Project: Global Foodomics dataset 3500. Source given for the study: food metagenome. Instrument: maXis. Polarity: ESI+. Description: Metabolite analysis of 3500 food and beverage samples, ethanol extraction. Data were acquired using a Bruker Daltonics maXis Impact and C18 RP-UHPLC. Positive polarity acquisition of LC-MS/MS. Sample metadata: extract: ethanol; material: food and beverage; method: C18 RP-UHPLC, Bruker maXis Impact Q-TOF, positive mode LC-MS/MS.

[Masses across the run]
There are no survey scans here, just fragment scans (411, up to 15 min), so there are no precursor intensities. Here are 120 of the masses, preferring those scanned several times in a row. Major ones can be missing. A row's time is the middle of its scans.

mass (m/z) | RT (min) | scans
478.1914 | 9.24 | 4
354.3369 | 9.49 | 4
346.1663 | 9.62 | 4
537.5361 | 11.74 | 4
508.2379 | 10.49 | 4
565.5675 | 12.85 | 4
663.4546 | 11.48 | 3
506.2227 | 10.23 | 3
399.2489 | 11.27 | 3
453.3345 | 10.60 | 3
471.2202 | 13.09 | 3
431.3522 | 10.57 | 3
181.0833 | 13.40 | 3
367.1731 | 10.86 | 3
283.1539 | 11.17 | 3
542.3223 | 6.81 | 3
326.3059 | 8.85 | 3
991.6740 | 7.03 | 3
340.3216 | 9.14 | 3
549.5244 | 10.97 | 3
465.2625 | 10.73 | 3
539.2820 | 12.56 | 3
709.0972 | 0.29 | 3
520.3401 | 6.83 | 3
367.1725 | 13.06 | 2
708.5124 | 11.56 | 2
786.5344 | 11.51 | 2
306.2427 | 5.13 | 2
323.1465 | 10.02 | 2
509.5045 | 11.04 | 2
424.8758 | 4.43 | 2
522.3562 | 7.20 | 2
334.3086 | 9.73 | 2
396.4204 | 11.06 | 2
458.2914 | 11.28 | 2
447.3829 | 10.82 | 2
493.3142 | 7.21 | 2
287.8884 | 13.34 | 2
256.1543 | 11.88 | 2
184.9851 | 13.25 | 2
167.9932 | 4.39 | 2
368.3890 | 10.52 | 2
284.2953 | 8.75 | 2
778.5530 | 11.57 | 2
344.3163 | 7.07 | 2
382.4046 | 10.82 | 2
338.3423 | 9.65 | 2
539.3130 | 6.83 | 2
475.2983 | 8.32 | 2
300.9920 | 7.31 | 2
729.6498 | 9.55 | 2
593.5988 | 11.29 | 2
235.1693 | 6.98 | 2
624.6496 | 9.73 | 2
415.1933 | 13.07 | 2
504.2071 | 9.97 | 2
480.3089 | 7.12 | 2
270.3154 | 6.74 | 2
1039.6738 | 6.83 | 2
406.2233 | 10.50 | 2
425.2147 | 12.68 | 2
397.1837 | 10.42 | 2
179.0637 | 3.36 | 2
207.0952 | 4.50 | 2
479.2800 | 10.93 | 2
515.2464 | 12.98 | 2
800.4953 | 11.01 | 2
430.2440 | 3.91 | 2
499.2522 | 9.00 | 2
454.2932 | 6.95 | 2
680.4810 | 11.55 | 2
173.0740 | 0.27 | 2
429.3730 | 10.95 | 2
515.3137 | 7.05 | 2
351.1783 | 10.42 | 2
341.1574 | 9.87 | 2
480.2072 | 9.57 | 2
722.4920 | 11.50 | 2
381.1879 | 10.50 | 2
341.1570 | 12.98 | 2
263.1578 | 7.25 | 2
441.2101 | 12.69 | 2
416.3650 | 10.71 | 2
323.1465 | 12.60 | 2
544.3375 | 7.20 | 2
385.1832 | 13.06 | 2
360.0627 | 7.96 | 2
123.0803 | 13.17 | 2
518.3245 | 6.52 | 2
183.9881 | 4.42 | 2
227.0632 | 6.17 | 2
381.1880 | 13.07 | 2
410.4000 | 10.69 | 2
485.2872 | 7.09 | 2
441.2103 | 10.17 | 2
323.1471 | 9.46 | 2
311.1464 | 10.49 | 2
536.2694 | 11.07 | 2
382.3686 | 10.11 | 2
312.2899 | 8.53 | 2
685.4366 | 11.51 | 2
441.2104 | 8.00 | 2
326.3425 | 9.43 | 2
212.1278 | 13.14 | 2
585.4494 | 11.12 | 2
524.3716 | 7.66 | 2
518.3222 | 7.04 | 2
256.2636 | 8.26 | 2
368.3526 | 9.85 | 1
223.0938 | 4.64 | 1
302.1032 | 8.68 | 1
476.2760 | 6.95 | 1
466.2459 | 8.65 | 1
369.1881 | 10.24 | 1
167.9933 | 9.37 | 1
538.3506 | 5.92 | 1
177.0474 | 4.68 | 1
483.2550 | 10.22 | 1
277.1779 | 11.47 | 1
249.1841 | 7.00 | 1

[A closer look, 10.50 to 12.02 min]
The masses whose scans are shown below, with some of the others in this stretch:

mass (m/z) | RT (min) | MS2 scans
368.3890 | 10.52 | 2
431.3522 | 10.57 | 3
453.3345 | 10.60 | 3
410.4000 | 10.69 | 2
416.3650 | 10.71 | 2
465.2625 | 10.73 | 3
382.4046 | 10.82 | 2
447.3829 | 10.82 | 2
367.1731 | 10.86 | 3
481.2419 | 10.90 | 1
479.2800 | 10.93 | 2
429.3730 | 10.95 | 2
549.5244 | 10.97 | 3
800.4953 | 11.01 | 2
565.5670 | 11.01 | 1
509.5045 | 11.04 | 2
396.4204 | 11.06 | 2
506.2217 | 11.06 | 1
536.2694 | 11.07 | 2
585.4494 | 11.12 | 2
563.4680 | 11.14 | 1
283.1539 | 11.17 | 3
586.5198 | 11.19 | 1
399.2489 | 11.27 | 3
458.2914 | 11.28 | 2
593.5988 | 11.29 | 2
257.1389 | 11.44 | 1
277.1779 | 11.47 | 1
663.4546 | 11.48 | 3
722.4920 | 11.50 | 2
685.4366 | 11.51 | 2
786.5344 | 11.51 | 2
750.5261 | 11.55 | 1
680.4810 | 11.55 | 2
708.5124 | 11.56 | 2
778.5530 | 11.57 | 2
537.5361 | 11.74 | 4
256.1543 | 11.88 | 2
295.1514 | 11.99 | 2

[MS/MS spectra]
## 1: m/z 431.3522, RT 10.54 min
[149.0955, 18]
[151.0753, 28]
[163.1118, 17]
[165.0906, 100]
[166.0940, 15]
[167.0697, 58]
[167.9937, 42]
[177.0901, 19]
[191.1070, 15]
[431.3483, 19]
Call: Tentative composition C28H47O3+. A better scan would help confirm this.
Fragment ions: m/z 431.3483 C28H47O3+ (precursor) | m/z 191.1070 C12H15O2+ | m/z 177.0901 C11H13O2+ | m/z 167.0697 C9H11O3+ | m/z 165.0906 C10H13O2+ | m/z 163.1118 C11H15O+ | m/z 151.0753 C9H11O2+ | m/z 149.0955 C10H13O+
Ranked candidates for C28H46O3 [M+H]+: CC1=C(C)C2=C(CCC(C)(CCCC(C)CCCC(C)CCCC(C)C)O2)C(=O)C1=O: 7% | CC(=CCC1=C(O)C(C)=C(C)C(=O)C1=O)CCCC(C)CCCC(C)CCCC(C)C: 4% | Cc1c(O)cc2c(c1C)OC(C)(CCCC(C)CCCC(C)CCCC(C)C)CC2=O: 3% | something else: 86%

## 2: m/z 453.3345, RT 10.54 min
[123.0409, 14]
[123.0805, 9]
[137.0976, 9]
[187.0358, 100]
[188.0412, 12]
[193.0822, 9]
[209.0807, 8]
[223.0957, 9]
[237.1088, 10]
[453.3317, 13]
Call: Tentative composition C28H46NaO3+.
Fragment ions: m/z 453.3317 C28H46NaO3+ (precursor) | m/z 187.0358 C9H8NaO3+

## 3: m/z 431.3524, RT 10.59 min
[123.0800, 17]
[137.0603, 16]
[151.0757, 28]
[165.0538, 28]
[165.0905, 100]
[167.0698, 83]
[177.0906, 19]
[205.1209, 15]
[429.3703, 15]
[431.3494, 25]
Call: Tentative composition C28H47O3+. A better scan would help confirm this.
Fragment ions: m/z 431.3494 C28H47O3+ (precursor) | m/z 177.0906 C11H13O2+ | m/z 167.0698 C9H11O3+ | m/z 165.0905 C10H13O2+ | m/z 165.0538 C9H9O3+ | m/z 151.0757 C9H11O2+ | m/z 137.0603 C8H9O2+
Ranked candidates for C28H46O3 [M+H]+: CC1=C(C)C2=C(CCC(C)(CCCC(C)CCCC(C)CCCC(C)C)O2)C(=O)C1=O: 7% | CC(=CCC1=C(O)C(C)=C(C)C(=O)C1=O)CCCC(C)CCCC(C)CCCC(C)C: 4% | Cc1c(O)cc2c(c1C)OC(C)(CCCC(C)CCCC(C)CCCC(C)C)CC2=O: 3% | something else: 86%

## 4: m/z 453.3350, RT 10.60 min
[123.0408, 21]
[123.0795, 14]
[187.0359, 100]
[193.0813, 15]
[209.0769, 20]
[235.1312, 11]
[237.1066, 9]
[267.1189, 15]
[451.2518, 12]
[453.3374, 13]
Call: Tentative composition C28H46NaO3+.
Fragment ions: m/z 453.3374 C28H46NaO3+ (precursor) | m/z 187.0359 C9H8NaO3+
Ranked candidates for C28H46O3 [M+Na]+: Cc1cc(O)c(C=O)c2c1OC(C)(CCCC(C)CCCC(C)CCCC(C)C)CC2: 11% | CC(=CCC1=C(O)C(C)=C(C)C(=O)C1=O)CCCC(C)CCCC(C)CCCC(C)C: 6% | Cc1c(O)cc2c(c1C)OC(C)(CCCC(C)CCCC(C)CCCC(C)C)CC2=O: 5% | CC(=O)c1c(O)ccc2c1OC(C)(CCCC(C)CCCC(C)CCCC(C)C)CC2: 5% | Cc1c(O)cc2c(c1C=O)OC(C)(CCCC(C)CCCC(C)CCCC(C)C)CC2: 5% | something else: 68%

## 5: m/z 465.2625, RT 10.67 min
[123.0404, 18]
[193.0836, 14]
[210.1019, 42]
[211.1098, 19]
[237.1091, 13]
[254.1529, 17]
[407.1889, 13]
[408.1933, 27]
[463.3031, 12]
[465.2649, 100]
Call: Formula: undetermined. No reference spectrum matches.

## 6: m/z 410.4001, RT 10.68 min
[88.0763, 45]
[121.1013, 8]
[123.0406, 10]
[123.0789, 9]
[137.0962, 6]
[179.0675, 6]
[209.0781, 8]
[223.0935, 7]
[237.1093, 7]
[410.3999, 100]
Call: Fragments with one fitting formula: 137.0962 C9H13O+, 121.1013 C9H13+. Formula: undetermined. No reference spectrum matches.

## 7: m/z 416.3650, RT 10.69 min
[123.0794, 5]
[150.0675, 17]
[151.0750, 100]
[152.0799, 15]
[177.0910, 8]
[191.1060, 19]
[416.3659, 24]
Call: Formula candidates: C24H51NO2P+ 0.10. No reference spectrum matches.

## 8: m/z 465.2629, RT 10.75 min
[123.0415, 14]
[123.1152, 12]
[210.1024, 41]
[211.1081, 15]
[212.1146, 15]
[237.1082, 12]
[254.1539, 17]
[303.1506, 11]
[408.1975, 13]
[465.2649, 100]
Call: Formula: undetermined. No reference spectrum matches.

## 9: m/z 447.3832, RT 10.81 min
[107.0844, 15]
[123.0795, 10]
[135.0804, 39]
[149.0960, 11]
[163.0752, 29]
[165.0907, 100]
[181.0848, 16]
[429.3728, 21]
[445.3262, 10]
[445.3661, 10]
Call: C29H51O3+; most likely C29H50O3 as [M+H]+. No structure assigned. Likely class: Prenol lipids.
Fragment ions: m/z 429.3728 C29H49O2+ (H2O lost) | m/z 181.0848 C10H13O3+ | m/z 165.0907 C10H13O2+ | m/z 163.0752 C10H11O2+ | m/z 149.0960 C10H13O+ | m/z 135.0804 C9H11O+
Ranked candidates for C29H50O3 [M+H]+: Tocopherylquinone, CC1=C(C)C(=O)C(CCC(C)(O)CCCC(C)CCCC(C)CCCC(C)C)=C(C)C1=O: 50% | CC1=C(C)C(=O)C2(CCC(C)CCCC(C)CCCC(C)CCCC(C)C)OC2(C)C1=O: 6% | CC1=C(C)C2=C(CCC(C)(CCCC(C)CCCC(C)CCCC(C)C)O2)C(C)(O)C1=O: 6% | Cc1c(O)c(C)c2c(c1CO)OC(C)(CCCC(C)CCCC(C)CCCC(C)C)CC2: 5% | CC1=C(C)C(C)(O)C(=O)C2=C1OC(C)(CCCC(C)CCCC(C)CCCC(C)C)CC2: 4% | something else: 29%

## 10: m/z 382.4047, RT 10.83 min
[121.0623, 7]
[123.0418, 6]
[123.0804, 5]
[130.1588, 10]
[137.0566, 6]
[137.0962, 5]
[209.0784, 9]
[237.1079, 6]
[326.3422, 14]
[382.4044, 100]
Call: Tentative composition C25H52NO+.

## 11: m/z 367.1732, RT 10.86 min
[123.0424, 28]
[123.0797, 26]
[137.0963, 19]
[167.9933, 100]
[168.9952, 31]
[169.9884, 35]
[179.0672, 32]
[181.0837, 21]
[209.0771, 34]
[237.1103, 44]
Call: Tentative composition C17H28NaO7+. This spectrum alone may not be enough to confirm it.

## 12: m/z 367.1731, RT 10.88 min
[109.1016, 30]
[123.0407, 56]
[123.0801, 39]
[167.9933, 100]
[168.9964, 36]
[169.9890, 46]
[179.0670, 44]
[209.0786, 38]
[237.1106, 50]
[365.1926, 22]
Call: Tentative composition C17H28NaO7+. This spectrum alone may not be enough to confirm it.
Fragment ions: m/z 209.0786 C9H14NaO4+ | m/z 179.0670 C8H12NaO3+ | m/z 109.1016 C8H13+

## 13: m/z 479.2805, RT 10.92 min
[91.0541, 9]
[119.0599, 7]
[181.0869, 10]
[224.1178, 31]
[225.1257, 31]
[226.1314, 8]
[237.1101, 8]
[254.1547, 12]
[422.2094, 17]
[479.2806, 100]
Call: Fragments with one fitting formula: 119.0599 C7H7N2+, 91.0541 C7H7+. Commonly read as 91.0541 (benzyl or tropylium), though other structures fit. Formula: undetermined. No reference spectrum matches.

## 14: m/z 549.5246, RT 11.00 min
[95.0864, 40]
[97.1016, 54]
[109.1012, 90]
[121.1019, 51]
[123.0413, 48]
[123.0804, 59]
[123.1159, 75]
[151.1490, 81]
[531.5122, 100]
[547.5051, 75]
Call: Losses from the precursor: H2O to 531.5122. Fragments with one fitting formula: 109.1012 C8H13+, 97.1016 C7H13+. Formula: undetermined. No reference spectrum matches.

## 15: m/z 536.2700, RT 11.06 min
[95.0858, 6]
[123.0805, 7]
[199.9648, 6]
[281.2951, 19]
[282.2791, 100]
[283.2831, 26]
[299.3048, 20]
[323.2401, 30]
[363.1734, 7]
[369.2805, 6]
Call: Fragments with one fitting formula: 95.0858 C7H11+. Formula: undetermined. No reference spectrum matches.

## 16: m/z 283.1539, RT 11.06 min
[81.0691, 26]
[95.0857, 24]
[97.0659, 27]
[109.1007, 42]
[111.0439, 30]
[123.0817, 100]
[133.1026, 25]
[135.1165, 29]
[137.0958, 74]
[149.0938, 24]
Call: Composition C15H23O5+; not identified further.
Fragment ions: m/z 137.0958 C9H13O+ | m/z 135.1165 C10H15+ | m/z 111.0439 C6H7O2+ | m/z 109.1007 C8H13+ | m/z 95.0857 C7H11+ | m/z 81.0691 C6H9+

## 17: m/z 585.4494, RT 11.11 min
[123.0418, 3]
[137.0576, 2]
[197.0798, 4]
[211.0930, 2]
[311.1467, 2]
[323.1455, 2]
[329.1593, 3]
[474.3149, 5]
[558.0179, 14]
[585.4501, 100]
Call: Formula: undetermined. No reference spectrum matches.

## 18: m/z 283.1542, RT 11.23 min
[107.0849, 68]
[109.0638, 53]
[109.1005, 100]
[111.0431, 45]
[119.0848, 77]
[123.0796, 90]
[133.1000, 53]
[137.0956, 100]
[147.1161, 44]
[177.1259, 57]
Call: Tentatively artemisinin, CC1CCC2C(C)C(=O)OC3OC4(C)CCC1C32OO4 (C15H22O5, [M+H]+).
Fragment ions: m/z 147.1161 C11H15+ | m/z 137.0956 C9H13O+ | m/z 133.1000 C10H13+ | m/z 119.0848 C9H11+ | m/z 111.0431 C6H7O2+ | m/z 109.1005 C8H13+ | m/z 109.0638 C7H9O+ | m/z 107.0849 C8H11+
Ranked candidates for C15H22O5 [M+H]+: artemisinin, CC1CCC2C(C)C(=O)OC3OC4(C)CCC1C32OO4: 55% | CC1CCC2CC(=O)OC3(C)OC4(C)CCC1C23OO4: 5% | CC1CCC23OOC(C)(O2)C2OC3(C1)C(C)C(=O)C2C: 4% | CC1COC2OC3(C)CCC4C(C)C(=O)CC1C24OO3: 3% | something else: 33%

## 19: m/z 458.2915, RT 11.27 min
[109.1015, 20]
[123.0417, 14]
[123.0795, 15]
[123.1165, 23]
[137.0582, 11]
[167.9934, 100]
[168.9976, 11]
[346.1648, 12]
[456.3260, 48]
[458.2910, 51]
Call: Tentative composition C27H40NO5+. This spectrum alone may not be enough to confirm it.
Fragment ions: m/z 458.2910 C27H40NO5+ (precursor) | m/z 346.1648 C19H24NO5+ | m/z 123.1165 C9H15+ | m/z 109.1015 C8H13+

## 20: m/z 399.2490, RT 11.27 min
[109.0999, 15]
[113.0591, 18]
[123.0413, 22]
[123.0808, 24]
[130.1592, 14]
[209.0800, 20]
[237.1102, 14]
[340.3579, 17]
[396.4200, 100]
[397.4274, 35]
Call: Fragments with one fitting formula: 130.1592 C8H20N+. Formula: undetermined. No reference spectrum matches.

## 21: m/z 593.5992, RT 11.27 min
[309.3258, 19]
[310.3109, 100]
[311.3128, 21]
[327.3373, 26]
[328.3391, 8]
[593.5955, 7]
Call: [M+H]+ of C38H76N2O2; a weak lead is CCCCCCCCCCCCCCCCCC(=O)NCCNC(=O)CCCCCCCCCCCCCCCCC or something close to it.
Fragment ions: m/z 593.5955 C38H77N2O2+ (precursor) | m/z 327.3373 C20H43N2O+ | m/z 310.3109 C20H40NO+ | m/z 309.3258 C20H41N2+

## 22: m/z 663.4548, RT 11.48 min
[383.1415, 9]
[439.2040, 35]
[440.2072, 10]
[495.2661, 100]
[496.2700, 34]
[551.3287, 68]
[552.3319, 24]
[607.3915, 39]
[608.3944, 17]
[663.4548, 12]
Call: Tris(2,4-di-tert-butylphenyl)phosphate, C42H63O4P, [M+H]+, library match (level 2). SMILES CC(C)(C)c1ccc(OP(=O)(Oc2ccc(C(C)(C)C)cc2C(C)(C)C)Oc2ccc(C(C)(C)C)cc2C(C)(C)C)c(C(C)(C)C)c1.
Fragment ions: m/z 663.4548 C42H64O4P+ (precursor) | m/z 607.3915 C38H56O4P+ (C4H8 lost) | m/z 551.3287 C34H48O4P+ | m/z 495.2661 C30H40O4P+ | m/z 439.2040 C26H32O4P+ | m/z 383.1415 C22H24O4P+

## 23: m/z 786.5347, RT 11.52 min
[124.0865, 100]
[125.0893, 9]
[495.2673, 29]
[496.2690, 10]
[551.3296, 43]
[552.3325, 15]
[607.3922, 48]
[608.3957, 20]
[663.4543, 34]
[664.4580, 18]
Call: Fragments with one fitting formula: 124.0865 C6H10N3+. Formula: undetermined. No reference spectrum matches.

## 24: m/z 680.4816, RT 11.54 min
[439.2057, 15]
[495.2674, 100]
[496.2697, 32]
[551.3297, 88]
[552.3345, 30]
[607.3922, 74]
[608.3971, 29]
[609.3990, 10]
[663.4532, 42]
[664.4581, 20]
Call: Elutes with scan 22, and together they fit one molecule, C42H63O4P, as [M+H]+ there and [M+NH4]+ here. So this ion is probably C42H67NO4P+.
Fragment ions: m/z 663.4532 C42H64O4P+ (NH3 lost) | m/z 607.3922 C38H56O4P+ (C4H11N lost) | m/z 551.3297 C34H48O4P+

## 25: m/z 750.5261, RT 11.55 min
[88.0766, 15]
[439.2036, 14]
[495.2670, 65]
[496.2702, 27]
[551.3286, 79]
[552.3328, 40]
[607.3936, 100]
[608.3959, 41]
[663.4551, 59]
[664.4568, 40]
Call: Formula: undetermined. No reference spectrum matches.

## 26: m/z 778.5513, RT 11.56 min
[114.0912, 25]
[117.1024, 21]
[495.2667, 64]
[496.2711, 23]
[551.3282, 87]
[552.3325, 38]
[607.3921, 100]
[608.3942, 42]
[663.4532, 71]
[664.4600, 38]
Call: Fragments with one fitting formula: 117.1024 C5H13N2O+, 114.0912 C6H12NO+. Formula: undetermined. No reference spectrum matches.

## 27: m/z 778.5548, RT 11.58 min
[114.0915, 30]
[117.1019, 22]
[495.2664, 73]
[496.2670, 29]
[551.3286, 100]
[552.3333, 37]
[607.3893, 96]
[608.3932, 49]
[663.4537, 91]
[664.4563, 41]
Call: Fragments with one fitting formula: 117.1019 C5H13N2O+, 114.0915 C6H12NO+. Formula: undetermined. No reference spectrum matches.

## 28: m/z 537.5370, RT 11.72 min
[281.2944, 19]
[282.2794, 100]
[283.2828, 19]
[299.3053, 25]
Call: [M+H]+ of C34H68N2O2; a weak lead is N-[2-(hexadecanoylamino)ethyl]hexadecanamide, CCCCCCCCCCCCCCCC(=O)NCCNC(=O)CCCCCCCCCCCCCCC or something close to it. Likely class: Fatty Acyls.
Fragment ions: m/z 299.3053 C18H39N2O+ | m/z 282.2794 C18H36NO+ | m/z 281.2944 C18H37N2+

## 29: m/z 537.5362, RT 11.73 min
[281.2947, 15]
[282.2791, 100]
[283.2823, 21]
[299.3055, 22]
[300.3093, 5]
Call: [M+H]+ of C34H68N2O2; a weak lead is N-[2-(hexadecanoylamino)ethyl]hexadecanamide, CCCCCCCCCCCCCCCC(=O)NCCNC(=O)CCCCCCCCCCCCCCC or something close to it. Likely class: Fatty Acyls.
Fragment ions: m/z 299.3055 C18H39N2O+ | m/z 282.2791 C18H36NO+ | m/z 281.2947 C18H37N2+

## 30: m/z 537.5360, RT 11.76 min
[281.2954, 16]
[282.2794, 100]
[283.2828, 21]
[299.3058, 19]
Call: [M+H]+ of C34H68N2O2; a weak lead is N-[2-(hexadecanoylamino)ethyl]hexadecanamide, CCCCCCCCCCCCCCCC(=O)NCCNC(=O)CCCCCCCCCCCCCCC or something close to it. Likely class: Fatty Acyls.
Fragment ions: m/z 299.3058 C18H39N2O+ | m/z 282.2794 C18H36NO+ | m/z 281.2954 C18H37N2+

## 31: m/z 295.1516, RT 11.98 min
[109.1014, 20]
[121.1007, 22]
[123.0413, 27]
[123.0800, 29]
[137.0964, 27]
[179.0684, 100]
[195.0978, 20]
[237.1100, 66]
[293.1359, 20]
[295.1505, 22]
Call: Tentative composition C14H24NaO5+. A better scan would help confirm this.
Fragment ions: m/z 295.1505 C14H24NaO5+ (precursor) | m/z 237.1100 C11H18NaO4+ (C3H6O lost) | m/z 179.0684 C8H12NaO3+ | m/z 137.0964 C9H13O+ | m/z 121.1007 C9H13+ | m/z 109.1014 C8H13+
Ranked candidates for C14H24O5 [M+Na]+: 1,2-bis[(4S)-2,2-dimethyl-1,3-dioxolan-4-yl]but-3-en-2-ol, C=CC(O)(CC1COC(C)(C)O1)C1COC(C)(C)O1: 12% | something else: 88%

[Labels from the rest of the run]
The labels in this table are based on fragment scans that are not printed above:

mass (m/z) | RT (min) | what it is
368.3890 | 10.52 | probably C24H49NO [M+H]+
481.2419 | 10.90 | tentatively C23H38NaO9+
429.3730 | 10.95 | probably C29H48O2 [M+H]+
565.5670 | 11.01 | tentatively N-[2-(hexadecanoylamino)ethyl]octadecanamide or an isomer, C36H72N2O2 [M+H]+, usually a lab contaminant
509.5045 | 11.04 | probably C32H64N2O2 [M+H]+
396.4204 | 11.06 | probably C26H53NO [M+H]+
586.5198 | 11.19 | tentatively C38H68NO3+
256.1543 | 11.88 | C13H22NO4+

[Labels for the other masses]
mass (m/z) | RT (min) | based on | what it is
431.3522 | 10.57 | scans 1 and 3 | tentatively C28H47O3+
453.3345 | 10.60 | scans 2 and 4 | tentatively C28H46NaO3+
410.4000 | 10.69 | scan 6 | no label
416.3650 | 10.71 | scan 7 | no label
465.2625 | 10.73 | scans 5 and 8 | no label
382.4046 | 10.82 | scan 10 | tentatively C25H52NO+
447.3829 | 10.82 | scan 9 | probably C29H50O3 [M+H]+
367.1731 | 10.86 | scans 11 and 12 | tentatively C17H28NaO7+
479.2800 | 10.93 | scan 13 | no label
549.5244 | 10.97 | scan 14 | no label
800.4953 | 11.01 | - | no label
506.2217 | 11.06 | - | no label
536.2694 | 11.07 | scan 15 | no label
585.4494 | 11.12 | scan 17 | no label
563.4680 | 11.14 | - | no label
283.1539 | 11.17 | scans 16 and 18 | tentatively artemisinin, C15H22O5 [M+H]+
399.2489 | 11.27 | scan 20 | no label
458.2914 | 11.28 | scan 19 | tentatively C27H40NO5+
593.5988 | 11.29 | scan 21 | tentatively CCCCCCCCCCCCCCCCCC(=O)NCCNC(=O)CCCCCCCCCCCCCCCCC or an isomer, C38H76N2O2 [M+H]+, usually a lab contaminant
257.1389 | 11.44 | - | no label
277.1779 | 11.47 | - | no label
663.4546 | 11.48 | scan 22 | putatively Tris(2,4-di-tert-butylphenyl)phosphate, C42H63O4P [M+H]+, usually a lab contaminant
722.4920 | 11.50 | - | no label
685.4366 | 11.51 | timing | probably [M+Na]+ of the molecule that gives 663.4546 (putatively Tris(2,4-di-tert-butylphenyl)phosphate), usually a lab contaminant
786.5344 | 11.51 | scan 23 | no label
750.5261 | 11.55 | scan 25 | no label
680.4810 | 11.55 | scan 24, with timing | probably [M+NH4]+ of the molecule that gives 663.4546 (putatively Tris(2,4-di-tert-butylphenyl)phosphate), usually a lab contaminant
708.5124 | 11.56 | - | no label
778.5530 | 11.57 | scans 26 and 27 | no label
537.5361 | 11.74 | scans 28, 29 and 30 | tentatively N-[2-(hexadecanoylamino)ethyl]hexadecanamide or an isomer, C34H68N2O2 [M+H]+, usually a lab contaminant
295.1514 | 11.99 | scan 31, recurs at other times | tentatively C14H24NaO5+ (perhaps background, or a peak's tail)

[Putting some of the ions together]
- At 11.48 min, 3 masses probably come from one molecule, putatively Tris(2,4-di-tert-butylphenyl)phosphate (C42H63O4P), usually a lab contaminant: 663.4546 [M+H]+, 685.4366 [M+Na]+ and 680.4810 [M+NH4]+.